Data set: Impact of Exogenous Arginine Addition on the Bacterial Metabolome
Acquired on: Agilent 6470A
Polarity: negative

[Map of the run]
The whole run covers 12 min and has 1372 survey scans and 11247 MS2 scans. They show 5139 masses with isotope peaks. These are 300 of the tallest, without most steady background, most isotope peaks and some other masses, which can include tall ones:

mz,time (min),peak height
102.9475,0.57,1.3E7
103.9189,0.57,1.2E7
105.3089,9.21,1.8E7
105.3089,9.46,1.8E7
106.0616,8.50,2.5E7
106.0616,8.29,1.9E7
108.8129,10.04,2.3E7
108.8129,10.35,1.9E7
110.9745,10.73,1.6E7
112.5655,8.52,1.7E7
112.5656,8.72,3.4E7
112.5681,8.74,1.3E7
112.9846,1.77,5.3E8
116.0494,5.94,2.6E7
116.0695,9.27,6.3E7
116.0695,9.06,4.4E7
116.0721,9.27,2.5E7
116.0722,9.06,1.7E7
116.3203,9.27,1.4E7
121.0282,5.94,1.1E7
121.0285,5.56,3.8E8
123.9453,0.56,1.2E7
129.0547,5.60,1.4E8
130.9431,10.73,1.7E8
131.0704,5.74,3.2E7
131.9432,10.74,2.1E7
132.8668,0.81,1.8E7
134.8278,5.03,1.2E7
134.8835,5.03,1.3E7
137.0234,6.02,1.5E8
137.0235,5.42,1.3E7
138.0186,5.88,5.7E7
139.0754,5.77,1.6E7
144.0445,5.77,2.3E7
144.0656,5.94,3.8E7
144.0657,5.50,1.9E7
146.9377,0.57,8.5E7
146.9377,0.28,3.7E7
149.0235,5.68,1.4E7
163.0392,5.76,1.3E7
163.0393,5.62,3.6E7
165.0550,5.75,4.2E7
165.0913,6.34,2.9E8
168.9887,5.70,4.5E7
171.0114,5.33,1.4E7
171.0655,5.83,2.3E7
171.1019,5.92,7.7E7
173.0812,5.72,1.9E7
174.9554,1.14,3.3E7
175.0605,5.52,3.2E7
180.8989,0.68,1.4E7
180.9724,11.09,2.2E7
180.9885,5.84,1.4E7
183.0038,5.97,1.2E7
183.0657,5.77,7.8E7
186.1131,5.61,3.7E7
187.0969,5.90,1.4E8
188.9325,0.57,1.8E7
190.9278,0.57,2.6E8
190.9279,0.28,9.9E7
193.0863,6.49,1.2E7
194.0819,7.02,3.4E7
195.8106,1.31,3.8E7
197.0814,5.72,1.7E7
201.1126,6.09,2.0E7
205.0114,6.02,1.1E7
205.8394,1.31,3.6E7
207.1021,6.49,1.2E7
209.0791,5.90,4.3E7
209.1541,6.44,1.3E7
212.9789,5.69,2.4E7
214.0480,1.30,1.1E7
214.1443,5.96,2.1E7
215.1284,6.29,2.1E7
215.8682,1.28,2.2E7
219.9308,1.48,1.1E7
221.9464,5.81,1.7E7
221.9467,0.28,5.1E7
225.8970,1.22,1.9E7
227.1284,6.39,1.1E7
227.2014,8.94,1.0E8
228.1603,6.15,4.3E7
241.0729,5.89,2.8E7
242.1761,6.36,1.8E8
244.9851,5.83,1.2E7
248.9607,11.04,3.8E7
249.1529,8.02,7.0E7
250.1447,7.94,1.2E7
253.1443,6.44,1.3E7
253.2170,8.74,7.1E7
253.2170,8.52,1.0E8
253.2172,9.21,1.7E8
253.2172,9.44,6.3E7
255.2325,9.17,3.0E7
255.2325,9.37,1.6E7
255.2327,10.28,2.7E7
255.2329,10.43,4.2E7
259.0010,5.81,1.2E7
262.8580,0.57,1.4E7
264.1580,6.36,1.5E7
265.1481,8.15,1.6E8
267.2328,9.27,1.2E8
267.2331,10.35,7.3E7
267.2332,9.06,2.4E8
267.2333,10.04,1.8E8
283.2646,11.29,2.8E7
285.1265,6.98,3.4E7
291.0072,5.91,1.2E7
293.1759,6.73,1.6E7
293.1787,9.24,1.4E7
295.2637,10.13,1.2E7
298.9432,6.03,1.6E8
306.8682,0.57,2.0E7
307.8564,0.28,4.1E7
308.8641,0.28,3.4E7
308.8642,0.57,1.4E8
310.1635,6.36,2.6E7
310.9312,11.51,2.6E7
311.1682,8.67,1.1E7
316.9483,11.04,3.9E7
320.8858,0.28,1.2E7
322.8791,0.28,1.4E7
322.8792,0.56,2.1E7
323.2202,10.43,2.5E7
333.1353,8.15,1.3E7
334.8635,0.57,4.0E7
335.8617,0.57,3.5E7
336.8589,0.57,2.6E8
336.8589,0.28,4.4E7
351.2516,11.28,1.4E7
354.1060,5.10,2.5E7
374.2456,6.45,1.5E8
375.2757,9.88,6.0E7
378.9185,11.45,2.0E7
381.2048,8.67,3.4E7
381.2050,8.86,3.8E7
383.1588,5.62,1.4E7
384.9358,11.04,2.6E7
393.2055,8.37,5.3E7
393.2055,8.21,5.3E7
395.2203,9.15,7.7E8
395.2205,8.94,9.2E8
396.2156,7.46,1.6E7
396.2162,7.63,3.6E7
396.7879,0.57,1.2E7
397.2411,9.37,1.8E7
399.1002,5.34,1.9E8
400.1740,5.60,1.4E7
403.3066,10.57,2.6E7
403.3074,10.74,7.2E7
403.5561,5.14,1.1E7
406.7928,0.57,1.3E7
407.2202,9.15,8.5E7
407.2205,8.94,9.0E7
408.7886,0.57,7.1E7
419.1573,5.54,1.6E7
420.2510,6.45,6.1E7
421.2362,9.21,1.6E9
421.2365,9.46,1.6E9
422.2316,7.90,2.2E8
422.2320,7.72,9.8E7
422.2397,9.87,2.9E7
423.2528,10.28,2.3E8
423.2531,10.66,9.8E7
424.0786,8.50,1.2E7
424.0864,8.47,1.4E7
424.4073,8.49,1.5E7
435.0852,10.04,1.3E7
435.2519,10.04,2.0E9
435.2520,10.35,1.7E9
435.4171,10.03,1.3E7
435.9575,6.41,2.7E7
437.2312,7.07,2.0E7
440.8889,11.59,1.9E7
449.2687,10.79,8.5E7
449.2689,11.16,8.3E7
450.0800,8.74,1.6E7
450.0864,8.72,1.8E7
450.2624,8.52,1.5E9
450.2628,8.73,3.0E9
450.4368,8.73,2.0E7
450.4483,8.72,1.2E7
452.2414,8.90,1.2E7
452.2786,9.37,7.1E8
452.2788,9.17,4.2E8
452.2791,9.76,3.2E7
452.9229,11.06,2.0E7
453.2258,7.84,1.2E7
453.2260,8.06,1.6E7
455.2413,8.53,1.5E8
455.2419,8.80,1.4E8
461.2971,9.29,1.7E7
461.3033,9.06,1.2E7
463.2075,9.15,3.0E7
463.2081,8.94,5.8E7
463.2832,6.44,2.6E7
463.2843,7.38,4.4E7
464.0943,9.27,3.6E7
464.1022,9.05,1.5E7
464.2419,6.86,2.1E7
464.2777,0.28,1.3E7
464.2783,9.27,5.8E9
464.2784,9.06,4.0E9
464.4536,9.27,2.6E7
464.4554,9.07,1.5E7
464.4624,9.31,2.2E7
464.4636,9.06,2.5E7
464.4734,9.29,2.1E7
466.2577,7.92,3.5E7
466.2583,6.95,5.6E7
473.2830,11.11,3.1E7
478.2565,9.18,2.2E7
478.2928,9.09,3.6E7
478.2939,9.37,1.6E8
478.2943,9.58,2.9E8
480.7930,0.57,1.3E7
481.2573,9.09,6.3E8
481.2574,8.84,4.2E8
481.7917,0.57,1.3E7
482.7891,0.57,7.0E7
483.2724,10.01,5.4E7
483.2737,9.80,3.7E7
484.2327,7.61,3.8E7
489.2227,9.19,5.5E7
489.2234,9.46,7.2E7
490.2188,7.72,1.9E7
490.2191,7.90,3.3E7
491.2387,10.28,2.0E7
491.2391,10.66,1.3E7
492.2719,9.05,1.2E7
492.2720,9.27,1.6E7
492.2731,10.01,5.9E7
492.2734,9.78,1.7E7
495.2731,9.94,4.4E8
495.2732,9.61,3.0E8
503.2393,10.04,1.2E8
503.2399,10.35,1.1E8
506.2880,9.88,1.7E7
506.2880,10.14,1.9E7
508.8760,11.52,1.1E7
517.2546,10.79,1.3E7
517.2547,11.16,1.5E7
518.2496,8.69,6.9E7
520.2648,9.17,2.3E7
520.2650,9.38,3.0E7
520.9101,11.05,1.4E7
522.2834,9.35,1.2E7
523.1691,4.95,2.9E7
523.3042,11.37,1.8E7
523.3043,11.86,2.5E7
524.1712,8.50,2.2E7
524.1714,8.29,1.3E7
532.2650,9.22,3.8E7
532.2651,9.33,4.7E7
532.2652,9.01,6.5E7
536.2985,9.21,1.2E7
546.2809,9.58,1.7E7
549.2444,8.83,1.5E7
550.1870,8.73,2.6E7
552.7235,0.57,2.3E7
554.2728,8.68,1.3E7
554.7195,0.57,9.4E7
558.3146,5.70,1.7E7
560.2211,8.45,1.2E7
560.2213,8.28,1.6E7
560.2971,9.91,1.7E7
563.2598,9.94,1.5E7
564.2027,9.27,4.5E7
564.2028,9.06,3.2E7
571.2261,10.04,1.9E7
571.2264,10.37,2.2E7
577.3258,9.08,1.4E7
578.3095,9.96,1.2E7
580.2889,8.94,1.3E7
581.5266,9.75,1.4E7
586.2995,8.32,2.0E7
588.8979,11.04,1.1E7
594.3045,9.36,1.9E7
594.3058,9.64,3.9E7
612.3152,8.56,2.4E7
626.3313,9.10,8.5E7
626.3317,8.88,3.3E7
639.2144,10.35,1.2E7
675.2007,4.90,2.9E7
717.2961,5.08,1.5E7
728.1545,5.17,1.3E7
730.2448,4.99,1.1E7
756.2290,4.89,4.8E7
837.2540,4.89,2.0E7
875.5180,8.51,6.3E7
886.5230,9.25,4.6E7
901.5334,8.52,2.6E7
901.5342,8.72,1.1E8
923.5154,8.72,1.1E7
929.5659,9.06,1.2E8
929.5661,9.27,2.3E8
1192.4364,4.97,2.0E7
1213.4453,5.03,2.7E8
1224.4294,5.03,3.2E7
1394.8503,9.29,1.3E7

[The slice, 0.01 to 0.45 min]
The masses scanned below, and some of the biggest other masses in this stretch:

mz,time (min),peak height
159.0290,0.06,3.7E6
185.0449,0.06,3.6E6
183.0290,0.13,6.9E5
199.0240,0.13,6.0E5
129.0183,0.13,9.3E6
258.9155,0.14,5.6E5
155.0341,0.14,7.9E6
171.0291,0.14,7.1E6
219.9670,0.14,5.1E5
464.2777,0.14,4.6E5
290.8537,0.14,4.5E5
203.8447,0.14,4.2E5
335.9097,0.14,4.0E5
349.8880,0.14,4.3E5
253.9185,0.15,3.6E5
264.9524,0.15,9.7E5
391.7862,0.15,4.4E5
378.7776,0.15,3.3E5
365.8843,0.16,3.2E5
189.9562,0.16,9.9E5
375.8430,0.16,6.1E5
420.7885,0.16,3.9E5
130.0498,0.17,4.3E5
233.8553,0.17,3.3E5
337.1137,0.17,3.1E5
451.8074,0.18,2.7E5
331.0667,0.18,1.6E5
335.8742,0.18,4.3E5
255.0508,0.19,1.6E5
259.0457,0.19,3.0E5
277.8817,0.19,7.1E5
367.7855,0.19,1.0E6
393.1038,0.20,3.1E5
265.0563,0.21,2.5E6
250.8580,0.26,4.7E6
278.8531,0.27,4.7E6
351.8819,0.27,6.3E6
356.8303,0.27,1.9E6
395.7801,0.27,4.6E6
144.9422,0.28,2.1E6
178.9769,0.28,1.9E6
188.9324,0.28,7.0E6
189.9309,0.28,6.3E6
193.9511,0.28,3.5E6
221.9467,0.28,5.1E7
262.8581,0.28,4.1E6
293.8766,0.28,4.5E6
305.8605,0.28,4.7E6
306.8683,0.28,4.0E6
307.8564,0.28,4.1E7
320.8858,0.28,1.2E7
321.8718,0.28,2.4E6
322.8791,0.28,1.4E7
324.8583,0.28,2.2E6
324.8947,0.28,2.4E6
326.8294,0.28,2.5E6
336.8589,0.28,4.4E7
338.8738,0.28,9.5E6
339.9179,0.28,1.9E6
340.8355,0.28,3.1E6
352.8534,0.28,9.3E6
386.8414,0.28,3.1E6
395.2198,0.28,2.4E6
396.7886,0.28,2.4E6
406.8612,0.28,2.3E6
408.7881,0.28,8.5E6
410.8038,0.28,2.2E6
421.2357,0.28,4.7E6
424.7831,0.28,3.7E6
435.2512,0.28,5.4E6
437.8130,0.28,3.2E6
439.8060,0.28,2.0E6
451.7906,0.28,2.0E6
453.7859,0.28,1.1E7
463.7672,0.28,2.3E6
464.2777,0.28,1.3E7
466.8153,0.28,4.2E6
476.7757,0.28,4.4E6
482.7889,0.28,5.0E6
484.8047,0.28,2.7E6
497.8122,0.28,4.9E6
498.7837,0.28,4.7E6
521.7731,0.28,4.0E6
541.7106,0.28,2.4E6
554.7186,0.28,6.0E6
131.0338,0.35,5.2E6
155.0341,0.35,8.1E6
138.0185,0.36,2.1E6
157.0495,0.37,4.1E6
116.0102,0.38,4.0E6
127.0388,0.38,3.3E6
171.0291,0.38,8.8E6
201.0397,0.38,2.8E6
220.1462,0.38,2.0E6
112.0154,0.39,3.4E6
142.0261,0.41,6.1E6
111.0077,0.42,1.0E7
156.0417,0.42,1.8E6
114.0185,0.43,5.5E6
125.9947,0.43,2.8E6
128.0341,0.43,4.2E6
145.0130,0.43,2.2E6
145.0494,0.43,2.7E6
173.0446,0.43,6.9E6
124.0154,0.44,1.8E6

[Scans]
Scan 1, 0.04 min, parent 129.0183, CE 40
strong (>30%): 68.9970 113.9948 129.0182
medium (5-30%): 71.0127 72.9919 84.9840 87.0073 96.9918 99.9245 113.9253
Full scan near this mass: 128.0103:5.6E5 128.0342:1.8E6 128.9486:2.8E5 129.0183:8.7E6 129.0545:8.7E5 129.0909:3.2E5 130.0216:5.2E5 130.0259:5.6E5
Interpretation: Ion formula C5H5O4-; adduct and structure open. Estimated probability 0.91.
Peak formulas, by exact mass: 68.9970 C3HO2-; 71.0127 C3H3O2-; 72.9919 C2HO3-; 87.0073 C3H3O3-; 96.9918 C4HO3-; 113.9948 C4H2O4-•; 129.0182 precursor

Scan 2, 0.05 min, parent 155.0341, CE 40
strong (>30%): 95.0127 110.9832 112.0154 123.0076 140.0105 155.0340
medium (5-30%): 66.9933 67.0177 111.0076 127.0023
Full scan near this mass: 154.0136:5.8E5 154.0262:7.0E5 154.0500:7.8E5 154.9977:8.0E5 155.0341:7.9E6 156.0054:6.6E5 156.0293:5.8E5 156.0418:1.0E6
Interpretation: Ion formula C7H7O4-; adduct and structure open. Estimated probability 0.92.
Peak formulas, by exact mass: 67.0177 C4H3O-; 95.0127 C5H3O2-; 111.0076 C5H3O3-; 112.0154 C5H4O3-•; 127.0023 C5H3O4-; 140.0105 C6H4O4-•; 155.0340 precursor

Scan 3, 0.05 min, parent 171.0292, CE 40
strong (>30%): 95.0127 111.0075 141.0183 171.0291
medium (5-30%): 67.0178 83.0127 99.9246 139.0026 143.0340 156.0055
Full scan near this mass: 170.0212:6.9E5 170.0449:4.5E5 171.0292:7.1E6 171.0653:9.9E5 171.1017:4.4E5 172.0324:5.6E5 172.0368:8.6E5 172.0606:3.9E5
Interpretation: Ion formula C7H7O5-; adduct and structure open. Estimated probability 0.91.
Peak formulas, by exact mass: 67.0178 C4H3O-; 83.0127 C4H3O2-; 95.0127 C5H3O2-; 111.0075 C5H3O3-; 141.0183 C6H5O4-; 143.0340 C6H7O4-; 156.0055 C6H4O5-•; 171.0291 precursor

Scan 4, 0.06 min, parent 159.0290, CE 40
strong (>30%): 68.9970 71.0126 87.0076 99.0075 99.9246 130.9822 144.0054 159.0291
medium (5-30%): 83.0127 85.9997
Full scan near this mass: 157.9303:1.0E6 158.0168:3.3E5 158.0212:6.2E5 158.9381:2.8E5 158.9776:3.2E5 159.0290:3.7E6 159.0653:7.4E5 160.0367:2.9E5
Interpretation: Ion formula C6H7O5-; adduct and structure open. Estimated probability 0.92.
Peak formulas, by exact mass: 68.9970 C3HO2-; 71.0126 C3H3O2-; 83.0127 C4H3O2-; 87.0076 C3H3O3-; 99.0075 C4H3O3-; 144.0054 C5H4O5-•; 159.0291 precursor

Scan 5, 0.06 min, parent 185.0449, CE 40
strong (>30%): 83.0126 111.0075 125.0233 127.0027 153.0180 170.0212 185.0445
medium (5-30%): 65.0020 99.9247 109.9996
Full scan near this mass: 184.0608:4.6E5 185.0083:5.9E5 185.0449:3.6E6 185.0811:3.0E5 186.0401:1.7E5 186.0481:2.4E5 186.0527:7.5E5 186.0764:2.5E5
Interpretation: Ion formula probably C8H9O5-. Estimated probability 0.77.
Peak formulas, by exact mass: 65.0020 C4HO-; 83.0126 C4H3O2-; 111.0075 C5H3O3-; 125.0233 C6H5O3-; 127.0027 C5H3O4-; 153.0180 C7H5O4-; 170.0212 C7H6O5-•; 185.0445 precursor

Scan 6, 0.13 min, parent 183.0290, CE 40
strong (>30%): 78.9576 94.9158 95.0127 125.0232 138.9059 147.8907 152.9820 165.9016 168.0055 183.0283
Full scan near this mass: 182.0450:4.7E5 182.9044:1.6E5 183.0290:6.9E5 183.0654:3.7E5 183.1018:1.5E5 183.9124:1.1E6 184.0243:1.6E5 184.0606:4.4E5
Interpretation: Ion formula probably C8H7O5-. Estimated probability 0.55. The spectrum may be mixed.
Peak formulas, by exact mass: 95.0127 C5H3O2-; 125.0232 C6H5O3-; 168.0055 C7H4O5-•; 183.0283 precursor

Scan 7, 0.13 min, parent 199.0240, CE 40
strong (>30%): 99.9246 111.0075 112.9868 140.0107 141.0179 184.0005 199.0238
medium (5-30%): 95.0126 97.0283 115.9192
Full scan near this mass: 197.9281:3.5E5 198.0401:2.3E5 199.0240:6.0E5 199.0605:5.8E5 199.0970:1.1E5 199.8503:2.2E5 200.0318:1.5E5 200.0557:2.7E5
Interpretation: Ion formula C8H7O6-; adduct and structure open. Estimated probability 0.98. The spectrum may be mixed.
Peak formulas, by exact mass: 95.0126 C5H3O2-; 97.0283 C5H5O2-; 111.0075 C5H3O3-; 112.9868 C4HO4-; 140.0107 C6H4O4-•; 141.0179 C6H5O4-; 184.0005 C7H4O6-•; 199.0238 precursor

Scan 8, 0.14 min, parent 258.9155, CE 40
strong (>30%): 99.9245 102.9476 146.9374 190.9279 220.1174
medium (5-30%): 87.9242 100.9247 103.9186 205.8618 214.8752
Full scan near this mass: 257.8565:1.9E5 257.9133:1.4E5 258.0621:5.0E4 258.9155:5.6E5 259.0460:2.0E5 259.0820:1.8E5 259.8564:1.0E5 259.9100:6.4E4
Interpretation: Likely inorganic or metal-containing ion. Estimated probability 0.80.

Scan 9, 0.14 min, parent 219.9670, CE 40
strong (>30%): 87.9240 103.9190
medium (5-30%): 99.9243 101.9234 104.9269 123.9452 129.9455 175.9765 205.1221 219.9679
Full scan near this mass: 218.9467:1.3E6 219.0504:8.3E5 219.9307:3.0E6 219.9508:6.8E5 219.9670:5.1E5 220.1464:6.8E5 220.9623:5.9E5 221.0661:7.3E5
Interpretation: Likely inorganic or metal-containing ion. Estimated probability 0.80. The spectrum may be mixed.

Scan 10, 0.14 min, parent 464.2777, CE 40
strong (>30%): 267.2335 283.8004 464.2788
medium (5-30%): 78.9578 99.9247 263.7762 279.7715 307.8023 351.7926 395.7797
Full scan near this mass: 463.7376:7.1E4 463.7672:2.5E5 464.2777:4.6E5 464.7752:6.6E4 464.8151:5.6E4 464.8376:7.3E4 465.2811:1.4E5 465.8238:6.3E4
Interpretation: Ion formula C22H43NO7P-; adduct and structure open. This scan alone may not settle the call. The spectrum may be mixed.

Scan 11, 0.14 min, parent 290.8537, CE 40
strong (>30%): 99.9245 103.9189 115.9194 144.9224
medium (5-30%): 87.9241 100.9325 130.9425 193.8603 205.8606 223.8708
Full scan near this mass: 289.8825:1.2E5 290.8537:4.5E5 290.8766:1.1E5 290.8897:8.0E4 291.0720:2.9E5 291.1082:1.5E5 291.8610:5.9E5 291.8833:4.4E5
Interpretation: Likely inorganic or metal-containing ion. Estimated probability 0.80. The spectrum may be mixed.

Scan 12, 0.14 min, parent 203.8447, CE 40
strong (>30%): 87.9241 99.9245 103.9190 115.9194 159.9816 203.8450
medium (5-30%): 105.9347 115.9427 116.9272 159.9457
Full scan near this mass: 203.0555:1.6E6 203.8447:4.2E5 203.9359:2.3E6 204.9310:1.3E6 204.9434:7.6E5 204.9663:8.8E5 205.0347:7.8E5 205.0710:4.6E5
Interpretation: Likely inorganic or metal-containing ion. Estimated probability 0.80. The spectrum may be mixed.

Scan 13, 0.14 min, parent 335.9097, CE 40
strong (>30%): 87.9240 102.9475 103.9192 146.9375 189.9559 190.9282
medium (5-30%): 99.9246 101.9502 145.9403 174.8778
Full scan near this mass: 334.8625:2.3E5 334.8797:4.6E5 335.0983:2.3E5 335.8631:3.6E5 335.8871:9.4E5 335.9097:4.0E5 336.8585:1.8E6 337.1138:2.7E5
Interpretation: Likely inorganic or metal-containing ion. Estimated probability 0.80. The spectrum may be mixed.

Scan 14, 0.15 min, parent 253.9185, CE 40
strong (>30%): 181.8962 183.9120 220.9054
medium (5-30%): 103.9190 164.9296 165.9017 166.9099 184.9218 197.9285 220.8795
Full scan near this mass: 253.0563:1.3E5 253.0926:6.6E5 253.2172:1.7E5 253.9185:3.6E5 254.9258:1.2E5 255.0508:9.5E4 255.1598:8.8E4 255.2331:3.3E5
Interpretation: Likely inorganic or metal-containing ion. Estimated probability 0.80.

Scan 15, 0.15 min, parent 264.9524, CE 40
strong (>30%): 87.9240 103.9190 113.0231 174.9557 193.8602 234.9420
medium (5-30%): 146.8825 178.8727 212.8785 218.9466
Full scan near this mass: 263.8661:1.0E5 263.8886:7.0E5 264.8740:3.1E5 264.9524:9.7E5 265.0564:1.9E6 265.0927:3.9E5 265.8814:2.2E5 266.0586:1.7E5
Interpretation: Likely inorganic or metal-containing ion. Estimated probability 0.80. The spectrum may be mixed.

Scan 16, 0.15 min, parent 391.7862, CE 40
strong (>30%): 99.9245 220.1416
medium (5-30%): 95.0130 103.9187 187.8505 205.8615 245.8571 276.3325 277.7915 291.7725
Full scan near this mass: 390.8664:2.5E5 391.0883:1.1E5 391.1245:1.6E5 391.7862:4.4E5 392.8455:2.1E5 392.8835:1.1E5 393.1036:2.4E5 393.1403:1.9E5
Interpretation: Likely inorganic or metal-containing ion. Estimated probability 0.80.

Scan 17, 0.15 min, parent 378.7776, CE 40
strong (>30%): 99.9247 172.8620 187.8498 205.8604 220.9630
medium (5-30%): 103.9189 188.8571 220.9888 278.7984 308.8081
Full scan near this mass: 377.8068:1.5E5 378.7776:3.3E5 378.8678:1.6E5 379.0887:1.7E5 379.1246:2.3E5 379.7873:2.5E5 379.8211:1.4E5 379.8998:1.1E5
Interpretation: Likely inorganic or metal-containing ion. Estimated probability 0.80. The spectrum may be mixed.

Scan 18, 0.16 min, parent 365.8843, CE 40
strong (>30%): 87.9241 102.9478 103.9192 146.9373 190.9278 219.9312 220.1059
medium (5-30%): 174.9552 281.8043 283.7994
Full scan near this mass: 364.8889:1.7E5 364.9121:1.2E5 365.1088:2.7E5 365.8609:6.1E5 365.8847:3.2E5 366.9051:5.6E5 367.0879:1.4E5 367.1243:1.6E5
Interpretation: Likely inorganic or metal-containing ion. Estimated probability 0.80. The spectrum may be mixed.

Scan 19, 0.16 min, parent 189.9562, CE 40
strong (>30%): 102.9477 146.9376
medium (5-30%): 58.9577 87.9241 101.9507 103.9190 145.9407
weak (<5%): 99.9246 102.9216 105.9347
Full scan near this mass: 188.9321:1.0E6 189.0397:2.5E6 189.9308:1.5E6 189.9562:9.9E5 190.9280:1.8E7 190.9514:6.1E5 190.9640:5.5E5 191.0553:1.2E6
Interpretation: Likely inorganic or metal-containing ion. Estimated probability 0.80. The spectrum may be mixed.

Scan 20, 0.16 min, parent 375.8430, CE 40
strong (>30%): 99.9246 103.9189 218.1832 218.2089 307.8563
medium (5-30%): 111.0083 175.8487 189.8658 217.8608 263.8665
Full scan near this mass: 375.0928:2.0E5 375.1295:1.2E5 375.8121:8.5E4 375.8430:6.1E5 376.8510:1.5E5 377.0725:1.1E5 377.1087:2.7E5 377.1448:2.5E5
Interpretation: Likely inorganic or metal-containing ion. Estimated probability 0.80.

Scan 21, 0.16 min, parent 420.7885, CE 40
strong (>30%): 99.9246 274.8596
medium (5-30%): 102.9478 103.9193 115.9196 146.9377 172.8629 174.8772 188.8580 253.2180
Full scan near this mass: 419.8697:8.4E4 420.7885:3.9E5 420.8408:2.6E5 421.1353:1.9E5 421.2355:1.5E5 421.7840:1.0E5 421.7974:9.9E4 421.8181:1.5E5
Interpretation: Likely inorganic or metal-containing ion. Estimated probability 0.80. The spectrum may be mixed.

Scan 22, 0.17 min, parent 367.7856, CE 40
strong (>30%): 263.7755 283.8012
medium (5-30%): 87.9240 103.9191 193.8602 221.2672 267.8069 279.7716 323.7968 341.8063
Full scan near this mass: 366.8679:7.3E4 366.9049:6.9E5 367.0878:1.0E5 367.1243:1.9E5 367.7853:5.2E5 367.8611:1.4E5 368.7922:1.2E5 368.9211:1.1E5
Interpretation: Likely inorganic or metal-containing ion. Estimated probability 0.80.

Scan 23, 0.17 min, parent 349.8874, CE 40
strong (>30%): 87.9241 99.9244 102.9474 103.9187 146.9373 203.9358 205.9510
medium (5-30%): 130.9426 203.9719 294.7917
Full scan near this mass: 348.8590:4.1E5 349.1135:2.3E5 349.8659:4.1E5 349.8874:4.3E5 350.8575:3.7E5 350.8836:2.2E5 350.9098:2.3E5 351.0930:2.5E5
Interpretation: Likely inorganic or metal-containing ion. Estimated probability 0.80. The spectrum may be mixed.

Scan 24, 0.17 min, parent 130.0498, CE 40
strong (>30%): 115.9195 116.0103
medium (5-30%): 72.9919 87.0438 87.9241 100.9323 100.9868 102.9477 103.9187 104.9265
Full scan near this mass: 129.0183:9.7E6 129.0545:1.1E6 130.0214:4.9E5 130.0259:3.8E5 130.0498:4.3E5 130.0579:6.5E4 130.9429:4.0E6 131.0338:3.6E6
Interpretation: Unassigned. The spectrum may be mixed.

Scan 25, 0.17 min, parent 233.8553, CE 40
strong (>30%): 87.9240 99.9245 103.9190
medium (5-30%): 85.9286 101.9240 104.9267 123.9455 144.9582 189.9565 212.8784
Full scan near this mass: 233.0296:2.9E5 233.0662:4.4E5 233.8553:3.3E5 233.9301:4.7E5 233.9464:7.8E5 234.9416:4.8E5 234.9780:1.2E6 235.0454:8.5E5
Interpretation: Likely inorganic or metal-containing ion. Estimated probability 0.80. The spectrum may be mixed.

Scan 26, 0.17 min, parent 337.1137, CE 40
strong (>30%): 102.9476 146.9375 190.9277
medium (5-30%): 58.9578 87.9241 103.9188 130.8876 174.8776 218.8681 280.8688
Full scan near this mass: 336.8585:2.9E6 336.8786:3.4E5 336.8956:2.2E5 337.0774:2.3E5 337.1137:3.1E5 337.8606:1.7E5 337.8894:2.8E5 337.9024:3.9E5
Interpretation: Ion formula probably C13H21O10-. Another ion of the same compound would help confirm this. Much of the strong signal is not assigned to this ion. The spectrum may be mixed.

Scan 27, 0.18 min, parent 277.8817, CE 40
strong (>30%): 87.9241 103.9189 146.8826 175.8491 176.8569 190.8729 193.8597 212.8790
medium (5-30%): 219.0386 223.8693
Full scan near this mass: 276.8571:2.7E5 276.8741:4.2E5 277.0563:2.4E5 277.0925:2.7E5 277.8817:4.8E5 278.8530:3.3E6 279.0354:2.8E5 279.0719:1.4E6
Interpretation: Likely inorganic or metal-containing ion. Estimated probability 0.80. The spectrum may be mixed.

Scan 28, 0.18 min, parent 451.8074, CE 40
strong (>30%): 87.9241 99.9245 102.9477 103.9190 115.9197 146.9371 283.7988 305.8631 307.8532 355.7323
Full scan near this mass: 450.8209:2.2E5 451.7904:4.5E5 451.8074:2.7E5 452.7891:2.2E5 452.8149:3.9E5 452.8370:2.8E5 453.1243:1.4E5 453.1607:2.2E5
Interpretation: Likely inorganic or metal-containing ion. Estimated probability 0.65. The spectrum may be mixed.

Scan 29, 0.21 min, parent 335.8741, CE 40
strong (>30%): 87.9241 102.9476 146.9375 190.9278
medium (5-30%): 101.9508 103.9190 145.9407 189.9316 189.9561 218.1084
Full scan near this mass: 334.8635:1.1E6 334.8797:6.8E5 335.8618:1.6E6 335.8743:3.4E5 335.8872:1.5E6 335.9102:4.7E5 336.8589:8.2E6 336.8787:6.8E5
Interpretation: Likely inorganic or metal-containing ion. Estimated probability 0.80. The spectrum may be mixed.

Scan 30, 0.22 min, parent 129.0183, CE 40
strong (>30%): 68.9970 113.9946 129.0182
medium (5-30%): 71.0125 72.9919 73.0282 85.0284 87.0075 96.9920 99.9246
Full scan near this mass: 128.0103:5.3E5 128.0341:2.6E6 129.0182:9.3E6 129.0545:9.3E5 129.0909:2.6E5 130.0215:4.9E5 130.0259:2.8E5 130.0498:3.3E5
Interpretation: Ion formula C5H5O4-; adduct and structure open. Estimated probability 0.91.
Peak formulas, by exact mass: 68.9970 C3HO2-; 71.0125 C3H3O2-; 72.9919 C2HO3-; 73.0282 C3H5O2-; 85.0284 C4H5O2-; 87.0075 C3H3O3-; 96.9920 C4HO3-; 113.9946 C4H2O4-•; 129.0182 precursor

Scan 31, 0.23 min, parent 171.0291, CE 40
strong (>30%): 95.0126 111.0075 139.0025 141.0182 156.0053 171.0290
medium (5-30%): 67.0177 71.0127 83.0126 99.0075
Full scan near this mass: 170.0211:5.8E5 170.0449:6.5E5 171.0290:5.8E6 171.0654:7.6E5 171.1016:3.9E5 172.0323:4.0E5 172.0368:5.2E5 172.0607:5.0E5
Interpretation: Ion formula C7H7O5-; adduct and structure open. Estimated probability 0.91.
Peak formulas, by exact mass: 67.0177 C4H3O-; 71.0127 C3H3O2-; 83.0126 C4H3O2-; 95.0126 C5H3O2-; 99.0075 C4H3O3-; 111.0075 C5H3O3-; 141.0182 C6H5O4-; 156.0053 C6H4O5-•; 171.0290 precursor

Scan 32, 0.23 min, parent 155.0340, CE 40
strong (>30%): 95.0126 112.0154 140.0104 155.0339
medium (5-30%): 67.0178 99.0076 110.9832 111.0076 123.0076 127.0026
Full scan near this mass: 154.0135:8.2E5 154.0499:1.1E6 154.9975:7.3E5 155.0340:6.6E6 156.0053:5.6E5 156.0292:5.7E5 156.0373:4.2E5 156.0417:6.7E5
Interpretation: Ion formula C7H7O4-; adduct and structure open. Estimated probability 0.92.
Peak formulas, by exact mass: 67.0178 C4H3O-; 95.0126 C5H3O2-; 99.0076 C4H3O3-; 111.0076 C5H3O3-; 112.0154 C5H4O3-•; 127.0026 C5H3O4-; 140.0104 C6H4O4-•; 155.0339 precursor

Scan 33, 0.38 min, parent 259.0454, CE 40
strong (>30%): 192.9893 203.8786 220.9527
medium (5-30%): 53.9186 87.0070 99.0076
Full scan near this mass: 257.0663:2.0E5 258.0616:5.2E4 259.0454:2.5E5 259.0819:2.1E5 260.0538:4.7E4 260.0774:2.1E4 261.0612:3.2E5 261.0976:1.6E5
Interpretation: Ion formula probably C10H11O8-. This scan alone may not settle the call. Much of the strong signal is not assigned to this ion.

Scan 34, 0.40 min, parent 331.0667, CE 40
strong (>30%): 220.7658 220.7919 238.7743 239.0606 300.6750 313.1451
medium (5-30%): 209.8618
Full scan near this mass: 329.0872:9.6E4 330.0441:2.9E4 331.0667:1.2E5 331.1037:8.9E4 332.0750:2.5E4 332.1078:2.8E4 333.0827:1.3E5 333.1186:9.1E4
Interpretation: Likely inorganic or metal-containing ion. Estimated probability 0.65.

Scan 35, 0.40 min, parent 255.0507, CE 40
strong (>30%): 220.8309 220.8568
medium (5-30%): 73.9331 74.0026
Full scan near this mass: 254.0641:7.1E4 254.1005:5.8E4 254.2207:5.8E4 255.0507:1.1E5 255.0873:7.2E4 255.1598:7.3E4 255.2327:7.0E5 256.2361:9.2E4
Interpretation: Ion formula probably C11H11O7-. Another ion of the same compound would help confirm this. The spectrum may be mixed.

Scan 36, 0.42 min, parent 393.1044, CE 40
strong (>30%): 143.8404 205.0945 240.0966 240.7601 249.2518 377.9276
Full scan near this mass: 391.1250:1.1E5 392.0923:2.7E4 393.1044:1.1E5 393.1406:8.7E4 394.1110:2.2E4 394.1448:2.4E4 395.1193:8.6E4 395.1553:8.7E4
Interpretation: Ion formula probably C15H21O12-. Another ion of the same compound would help confirm this. Much of the strong signal is not assigned to this ion.

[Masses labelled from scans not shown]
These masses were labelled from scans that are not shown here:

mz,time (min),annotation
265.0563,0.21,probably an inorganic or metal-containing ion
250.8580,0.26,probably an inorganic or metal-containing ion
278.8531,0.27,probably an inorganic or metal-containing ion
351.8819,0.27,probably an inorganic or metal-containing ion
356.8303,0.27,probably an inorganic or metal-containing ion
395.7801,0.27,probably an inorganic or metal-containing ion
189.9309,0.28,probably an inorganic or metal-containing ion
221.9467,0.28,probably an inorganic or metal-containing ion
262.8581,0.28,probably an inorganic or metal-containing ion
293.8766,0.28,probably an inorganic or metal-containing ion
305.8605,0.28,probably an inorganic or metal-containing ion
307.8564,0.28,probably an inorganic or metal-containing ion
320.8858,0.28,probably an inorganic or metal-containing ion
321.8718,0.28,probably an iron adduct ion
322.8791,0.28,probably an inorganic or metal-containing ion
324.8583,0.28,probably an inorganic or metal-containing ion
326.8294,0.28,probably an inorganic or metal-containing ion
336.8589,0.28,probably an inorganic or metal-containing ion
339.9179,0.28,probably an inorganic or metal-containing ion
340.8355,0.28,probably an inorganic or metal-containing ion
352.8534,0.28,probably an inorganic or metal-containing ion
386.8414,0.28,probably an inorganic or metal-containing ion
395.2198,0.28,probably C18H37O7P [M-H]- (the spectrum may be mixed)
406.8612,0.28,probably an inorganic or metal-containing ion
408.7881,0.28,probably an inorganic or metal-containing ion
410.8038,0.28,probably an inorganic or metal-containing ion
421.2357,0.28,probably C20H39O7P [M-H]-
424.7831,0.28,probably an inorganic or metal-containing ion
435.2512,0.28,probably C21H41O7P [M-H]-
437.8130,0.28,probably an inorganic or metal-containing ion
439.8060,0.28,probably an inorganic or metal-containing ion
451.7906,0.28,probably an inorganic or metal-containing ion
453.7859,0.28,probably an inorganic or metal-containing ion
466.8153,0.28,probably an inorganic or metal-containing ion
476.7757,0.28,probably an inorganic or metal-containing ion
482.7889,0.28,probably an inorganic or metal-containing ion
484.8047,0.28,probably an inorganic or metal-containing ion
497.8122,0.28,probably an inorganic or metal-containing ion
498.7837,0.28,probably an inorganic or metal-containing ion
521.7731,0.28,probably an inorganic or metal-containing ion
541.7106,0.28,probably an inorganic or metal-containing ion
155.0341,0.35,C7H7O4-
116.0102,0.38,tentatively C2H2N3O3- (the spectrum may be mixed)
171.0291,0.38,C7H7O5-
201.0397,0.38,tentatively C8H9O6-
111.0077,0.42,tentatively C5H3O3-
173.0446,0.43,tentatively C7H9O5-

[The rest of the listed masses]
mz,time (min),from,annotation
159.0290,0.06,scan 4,C6H7O5-
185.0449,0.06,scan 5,tentatively C8H9O5-
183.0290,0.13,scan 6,tentatively C8H7O5- (the spectrum may be mixed)
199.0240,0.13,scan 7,C8H7O6- (the spectrum may be mixed)
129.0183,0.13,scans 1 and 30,C5H5O4-
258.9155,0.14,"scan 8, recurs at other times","probably an inorganic or metal-containing ion (perhaps background, or a peak's tail)"
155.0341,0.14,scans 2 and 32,C7H7O4-
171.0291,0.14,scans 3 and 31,C7H7O5-
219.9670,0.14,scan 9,probably an inorganic or metal-containing ion
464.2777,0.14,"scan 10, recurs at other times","probably C22H43NO7P- (the spectrum may be mixed) (perhaps background, or a peak's tail)"
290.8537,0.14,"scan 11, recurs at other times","probably an inorganic or metal-containing ion (perhaps background, or a peak's tail)"
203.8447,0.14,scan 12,probably an inorganic or metal-containing ion
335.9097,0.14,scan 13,probably an inorganic or metal-containing ion
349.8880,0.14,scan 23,probably an inorganic or metal-containing ion
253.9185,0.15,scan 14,probably an inorganic or metal-containing ion
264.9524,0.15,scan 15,probably an inorganic or metal-containing ion
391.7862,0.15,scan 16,probably an inorganic or metal-containing ion
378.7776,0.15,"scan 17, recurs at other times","probably an inorganic or metal-containing ion (perhaps background, or a peak's tail)"
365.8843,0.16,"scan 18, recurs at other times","probably an inorganic or metal-containing ion (perhaps background, or a peak's tail)"
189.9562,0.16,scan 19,probably an inorganic or metal-containing ion
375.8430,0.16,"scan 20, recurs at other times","probably an inorganic or metal-containing ion (perhaps background, or a peak's tail)"
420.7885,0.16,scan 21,probably an inorganic or metal-containing ion
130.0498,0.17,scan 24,unknown
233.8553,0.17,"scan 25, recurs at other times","probably an inorganic or metal-containing ion (perhaps background, or a peak's tail)"
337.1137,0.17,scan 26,tentatively C13H21O10- (the spectrum may be mixed)
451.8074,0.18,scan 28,probably an inorganic or metal-containing ion
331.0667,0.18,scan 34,probably an inorganic or metal-containing ion
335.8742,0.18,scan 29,probably an inorganic or metal-containing ion
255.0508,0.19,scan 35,tentatively C11H11O7- (the spectrum may be mixed)
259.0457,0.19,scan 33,tentatively C10H11O8- (the spectrum may be mixed)
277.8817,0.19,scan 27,probably an inorganic or metal-containing ion
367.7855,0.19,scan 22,probably an inorganic or metal-containing ion
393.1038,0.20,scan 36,tentatively C15H21O12- (the spectrum may be mixed)
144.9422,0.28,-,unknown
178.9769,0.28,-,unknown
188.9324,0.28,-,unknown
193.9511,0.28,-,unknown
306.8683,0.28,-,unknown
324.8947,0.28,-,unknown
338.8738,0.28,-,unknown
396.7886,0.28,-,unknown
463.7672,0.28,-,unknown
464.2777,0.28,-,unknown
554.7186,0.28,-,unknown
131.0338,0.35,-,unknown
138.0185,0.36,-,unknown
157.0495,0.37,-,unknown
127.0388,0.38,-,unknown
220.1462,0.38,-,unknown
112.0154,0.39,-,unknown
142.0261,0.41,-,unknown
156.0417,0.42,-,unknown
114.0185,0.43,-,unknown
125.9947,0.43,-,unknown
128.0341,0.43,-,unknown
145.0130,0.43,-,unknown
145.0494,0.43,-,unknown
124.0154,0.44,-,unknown